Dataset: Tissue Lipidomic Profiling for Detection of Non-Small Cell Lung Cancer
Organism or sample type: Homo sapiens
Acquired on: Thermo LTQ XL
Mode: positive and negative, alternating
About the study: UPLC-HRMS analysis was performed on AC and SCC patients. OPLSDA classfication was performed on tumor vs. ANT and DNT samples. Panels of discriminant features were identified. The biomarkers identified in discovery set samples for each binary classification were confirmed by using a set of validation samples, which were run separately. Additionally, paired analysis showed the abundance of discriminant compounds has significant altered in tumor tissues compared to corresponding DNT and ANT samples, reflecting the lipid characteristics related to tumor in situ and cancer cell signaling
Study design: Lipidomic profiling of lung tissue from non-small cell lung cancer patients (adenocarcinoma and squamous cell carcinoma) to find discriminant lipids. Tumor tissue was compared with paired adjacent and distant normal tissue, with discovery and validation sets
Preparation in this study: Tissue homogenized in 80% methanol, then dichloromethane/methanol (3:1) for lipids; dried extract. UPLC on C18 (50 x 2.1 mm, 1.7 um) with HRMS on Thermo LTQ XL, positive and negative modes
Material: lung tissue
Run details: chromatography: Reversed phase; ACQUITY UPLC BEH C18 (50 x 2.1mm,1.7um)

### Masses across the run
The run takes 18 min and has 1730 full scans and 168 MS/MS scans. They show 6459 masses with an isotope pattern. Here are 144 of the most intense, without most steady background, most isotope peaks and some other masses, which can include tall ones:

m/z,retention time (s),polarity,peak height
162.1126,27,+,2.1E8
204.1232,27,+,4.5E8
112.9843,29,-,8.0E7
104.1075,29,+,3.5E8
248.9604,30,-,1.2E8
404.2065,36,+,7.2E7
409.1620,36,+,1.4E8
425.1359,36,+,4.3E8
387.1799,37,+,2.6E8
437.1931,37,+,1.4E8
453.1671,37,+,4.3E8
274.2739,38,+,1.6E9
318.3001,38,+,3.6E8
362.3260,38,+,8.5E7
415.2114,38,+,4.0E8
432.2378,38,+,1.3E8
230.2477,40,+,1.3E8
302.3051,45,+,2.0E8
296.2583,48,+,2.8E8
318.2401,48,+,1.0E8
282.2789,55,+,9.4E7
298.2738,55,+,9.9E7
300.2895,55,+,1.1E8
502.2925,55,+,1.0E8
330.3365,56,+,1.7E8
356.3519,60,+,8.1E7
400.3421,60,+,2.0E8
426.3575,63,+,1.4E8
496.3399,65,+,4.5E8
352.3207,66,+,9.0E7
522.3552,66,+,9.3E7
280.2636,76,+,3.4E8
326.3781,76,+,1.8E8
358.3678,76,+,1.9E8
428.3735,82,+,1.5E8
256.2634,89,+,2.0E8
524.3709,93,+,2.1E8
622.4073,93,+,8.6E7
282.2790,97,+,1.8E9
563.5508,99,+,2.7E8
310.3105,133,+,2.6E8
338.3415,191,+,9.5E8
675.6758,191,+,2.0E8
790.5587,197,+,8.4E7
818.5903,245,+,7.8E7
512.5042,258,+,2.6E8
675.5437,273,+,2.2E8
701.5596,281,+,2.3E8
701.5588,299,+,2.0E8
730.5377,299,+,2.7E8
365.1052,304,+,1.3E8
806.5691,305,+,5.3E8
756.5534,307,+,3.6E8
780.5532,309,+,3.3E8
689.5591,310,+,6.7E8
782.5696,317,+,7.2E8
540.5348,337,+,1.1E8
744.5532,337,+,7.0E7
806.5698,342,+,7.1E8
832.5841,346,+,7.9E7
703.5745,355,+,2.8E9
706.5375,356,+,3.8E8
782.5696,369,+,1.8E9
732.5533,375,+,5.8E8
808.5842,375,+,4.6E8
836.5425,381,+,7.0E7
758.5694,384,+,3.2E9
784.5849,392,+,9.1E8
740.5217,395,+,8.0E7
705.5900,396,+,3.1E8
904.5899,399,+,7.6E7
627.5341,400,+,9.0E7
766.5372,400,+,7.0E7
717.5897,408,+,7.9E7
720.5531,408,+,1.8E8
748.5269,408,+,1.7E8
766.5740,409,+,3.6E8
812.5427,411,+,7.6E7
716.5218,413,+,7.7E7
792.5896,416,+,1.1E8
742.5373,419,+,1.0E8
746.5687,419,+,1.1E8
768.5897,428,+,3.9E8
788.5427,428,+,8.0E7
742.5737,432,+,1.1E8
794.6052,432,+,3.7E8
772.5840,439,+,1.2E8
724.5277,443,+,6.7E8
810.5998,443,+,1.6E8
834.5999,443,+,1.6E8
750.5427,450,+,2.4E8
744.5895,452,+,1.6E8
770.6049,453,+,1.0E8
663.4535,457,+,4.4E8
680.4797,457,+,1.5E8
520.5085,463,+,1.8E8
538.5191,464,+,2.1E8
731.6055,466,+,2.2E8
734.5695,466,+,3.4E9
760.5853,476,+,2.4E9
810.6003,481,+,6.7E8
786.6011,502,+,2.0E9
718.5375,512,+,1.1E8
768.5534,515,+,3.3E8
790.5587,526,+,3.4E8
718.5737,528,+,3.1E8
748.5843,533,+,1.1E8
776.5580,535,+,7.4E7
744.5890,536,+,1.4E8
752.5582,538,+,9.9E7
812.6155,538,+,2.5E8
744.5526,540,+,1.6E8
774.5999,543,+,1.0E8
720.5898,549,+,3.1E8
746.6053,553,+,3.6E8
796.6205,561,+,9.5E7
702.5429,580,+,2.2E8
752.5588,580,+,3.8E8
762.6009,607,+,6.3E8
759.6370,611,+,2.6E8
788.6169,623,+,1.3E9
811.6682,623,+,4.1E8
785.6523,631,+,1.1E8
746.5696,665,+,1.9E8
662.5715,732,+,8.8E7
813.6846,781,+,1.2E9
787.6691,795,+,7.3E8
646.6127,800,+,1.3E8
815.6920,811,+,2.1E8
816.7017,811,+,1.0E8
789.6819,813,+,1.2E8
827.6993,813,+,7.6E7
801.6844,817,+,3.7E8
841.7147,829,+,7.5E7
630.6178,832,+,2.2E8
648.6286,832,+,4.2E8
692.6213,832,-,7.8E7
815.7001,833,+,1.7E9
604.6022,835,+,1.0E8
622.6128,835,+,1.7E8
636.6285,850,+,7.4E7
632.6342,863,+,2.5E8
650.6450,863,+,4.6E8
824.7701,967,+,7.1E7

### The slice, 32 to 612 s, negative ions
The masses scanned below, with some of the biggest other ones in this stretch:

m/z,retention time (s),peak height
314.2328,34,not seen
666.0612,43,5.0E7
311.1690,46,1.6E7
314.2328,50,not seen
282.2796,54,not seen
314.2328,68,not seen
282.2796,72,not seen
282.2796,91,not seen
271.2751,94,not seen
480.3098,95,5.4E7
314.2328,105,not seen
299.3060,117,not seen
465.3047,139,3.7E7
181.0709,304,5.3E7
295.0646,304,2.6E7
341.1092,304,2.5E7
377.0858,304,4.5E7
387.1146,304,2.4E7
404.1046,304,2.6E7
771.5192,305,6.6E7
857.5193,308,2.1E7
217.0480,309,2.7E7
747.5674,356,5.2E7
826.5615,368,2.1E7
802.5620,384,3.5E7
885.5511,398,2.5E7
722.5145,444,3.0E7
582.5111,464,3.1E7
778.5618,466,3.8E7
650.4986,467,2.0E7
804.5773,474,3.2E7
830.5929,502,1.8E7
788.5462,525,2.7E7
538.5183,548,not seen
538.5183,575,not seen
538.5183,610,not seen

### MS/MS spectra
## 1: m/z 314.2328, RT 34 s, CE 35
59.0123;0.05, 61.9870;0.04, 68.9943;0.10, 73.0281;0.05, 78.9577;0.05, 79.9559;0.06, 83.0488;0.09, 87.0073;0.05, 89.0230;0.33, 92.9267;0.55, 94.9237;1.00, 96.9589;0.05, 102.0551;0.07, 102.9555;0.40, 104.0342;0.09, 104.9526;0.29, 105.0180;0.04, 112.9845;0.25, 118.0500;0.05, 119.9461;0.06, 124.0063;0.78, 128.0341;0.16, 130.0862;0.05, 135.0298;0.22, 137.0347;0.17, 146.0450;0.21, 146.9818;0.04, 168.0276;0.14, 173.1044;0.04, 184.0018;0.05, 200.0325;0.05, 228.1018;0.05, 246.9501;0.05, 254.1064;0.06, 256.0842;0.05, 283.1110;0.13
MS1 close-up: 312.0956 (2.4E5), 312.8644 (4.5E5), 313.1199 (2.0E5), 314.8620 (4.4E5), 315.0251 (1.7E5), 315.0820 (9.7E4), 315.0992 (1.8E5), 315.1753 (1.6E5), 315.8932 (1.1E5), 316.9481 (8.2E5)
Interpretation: Ion formula probably C17H32NO4-. Some main peaks are unassigned, so the spectrum may be mixed.

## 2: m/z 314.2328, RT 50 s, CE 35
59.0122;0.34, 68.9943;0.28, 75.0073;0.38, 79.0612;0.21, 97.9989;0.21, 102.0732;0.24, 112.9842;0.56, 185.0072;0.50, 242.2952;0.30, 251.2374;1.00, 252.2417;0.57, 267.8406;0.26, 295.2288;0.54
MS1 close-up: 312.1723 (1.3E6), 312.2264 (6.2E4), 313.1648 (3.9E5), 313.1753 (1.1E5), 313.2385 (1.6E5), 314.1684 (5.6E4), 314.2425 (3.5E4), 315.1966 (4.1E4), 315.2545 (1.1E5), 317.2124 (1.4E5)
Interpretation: Ion formula probably C17H32NO4-.

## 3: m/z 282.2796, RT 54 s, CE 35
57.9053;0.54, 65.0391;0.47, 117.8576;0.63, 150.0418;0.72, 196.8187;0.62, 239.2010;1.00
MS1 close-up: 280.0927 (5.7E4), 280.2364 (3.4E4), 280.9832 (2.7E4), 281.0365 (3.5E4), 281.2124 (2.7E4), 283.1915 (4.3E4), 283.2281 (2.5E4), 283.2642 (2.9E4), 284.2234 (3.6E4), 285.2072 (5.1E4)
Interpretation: Ion formula probably C18H36NO-. Some main peaks are unassigned, so the spectrum may be mixed.

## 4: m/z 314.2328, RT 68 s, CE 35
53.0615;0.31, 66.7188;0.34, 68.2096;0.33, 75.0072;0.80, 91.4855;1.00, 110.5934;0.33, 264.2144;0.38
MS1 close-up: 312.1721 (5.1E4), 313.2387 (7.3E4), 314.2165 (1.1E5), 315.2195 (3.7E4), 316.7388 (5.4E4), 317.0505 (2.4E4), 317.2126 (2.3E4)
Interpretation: Ion formula probably C17H32NO4-. Some main peaks are unassigned, so the spectrum may be mixed.

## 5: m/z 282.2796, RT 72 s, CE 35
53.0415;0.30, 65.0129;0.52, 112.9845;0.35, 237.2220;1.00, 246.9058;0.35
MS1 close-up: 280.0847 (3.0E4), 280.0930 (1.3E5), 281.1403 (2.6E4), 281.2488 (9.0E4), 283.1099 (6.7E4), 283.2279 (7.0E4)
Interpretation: Ion formula C18H36NO-; adduct and structure open.

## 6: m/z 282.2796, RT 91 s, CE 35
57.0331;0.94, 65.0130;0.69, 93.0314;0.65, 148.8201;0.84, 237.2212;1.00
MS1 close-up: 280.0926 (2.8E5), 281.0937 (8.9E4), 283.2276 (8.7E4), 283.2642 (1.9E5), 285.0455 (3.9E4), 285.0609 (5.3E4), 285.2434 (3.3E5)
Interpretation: Ion C18H36NO-, likely [M-H]- of C18H37NO; structure open.

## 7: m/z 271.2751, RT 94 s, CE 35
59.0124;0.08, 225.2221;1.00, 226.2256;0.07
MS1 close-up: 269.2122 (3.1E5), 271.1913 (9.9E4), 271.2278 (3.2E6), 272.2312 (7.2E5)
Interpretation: Tentative formulas, best first: C16H35N2O- 0.39.

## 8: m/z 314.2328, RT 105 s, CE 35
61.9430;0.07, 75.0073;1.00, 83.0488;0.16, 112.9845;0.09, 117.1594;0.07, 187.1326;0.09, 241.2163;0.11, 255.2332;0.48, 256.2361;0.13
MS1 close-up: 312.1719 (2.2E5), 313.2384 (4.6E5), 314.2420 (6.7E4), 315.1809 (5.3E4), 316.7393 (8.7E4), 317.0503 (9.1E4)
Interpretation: Ion formula probably C17H32NO4-.

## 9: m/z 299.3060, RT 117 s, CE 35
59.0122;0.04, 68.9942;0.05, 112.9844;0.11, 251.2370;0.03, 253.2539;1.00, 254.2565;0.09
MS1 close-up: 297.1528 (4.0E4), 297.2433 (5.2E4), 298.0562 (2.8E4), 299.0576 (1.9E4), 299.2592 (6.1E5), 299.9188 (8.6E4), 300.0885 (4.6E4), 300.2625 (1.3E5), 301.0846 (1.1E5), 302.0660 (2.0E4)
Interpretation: Tentative formulas, best first: C18H39N2O- 0.16.

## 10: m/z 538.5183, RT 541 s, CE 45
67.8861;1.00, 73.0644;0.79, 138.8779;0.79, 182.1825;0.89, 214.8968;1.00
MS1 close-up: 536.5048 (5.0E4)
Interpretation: Likely inorganic or metal-containing ion.

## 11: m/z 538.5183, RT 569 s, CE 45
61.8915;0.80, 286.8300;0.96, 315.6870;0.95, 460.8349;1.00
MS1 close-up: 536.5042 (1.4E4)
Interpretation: Likely inorganic or metal-containing ion.

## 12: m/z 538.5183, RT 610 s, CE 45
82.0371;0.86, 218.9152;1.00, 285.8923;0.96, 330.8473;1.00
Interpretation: Likely inorganic or metal-containing ion.

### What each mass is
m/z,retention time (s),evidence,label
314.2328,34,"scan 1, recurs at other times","tentatively C17H32NO4- (the spectrum may be mixed) (not in the survey scan, so doubtful) (perhaps background, or a peak's tail)"
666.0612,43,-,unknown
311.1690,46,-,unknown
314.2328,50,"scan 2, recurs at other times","tentatively C17H32NO4- (not in the survey scan, so doubtful) (perhaps background, or a peak's tail)"
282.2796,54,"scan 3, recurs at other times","tentatively C18H36NO- (the spectrum may be mixed) (not in the survey scan, so doubtful) (perhaps background, or a peak's tail)"
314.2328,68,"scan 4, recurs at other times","tentatively C17H32NO4- (the spectrum may be mixed) (not in the survey scan, so doubtful) (perhaps background, or a peak's tail)"
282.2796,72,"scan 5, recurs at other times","probably C18H36NO- (not in the survey scan, so doubtful) (perhaps background, or a peak's tail)"
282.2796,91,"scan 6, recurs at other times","probably C18H37NO [M-H]- (not in the survey scan, so doubtful) (perhaps background, or a peak's tail)"
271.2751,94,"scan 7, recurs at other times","unknown (perhaps background, or a peak's tail)"
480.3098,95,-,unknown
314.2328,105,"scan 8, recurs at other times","tentatively C17H32NO4- (not in the survey scan, so doubtful) (perhaps background, or a peak's tail)"
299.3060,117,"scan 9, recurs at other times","unknown (perhaps background, or a peak's tail)"
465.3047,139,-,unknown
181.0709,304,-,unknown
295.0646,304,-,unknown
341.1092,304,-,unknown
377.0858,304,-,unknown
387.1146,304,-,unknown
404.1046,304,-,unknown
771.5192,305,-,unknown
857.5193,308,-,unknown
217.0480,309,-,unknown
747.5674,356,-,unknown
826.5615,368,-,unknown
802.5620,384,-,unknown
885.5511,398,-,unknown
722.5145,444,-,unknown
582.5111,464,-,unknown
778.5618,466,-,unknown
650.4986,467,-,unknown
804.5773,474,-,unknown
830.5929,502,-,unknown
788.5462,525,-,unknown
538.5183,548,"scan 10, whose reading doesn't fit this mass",unknown
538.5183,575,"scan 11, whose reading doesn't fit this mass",unknown
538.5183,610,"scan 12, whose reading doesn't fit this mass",unknown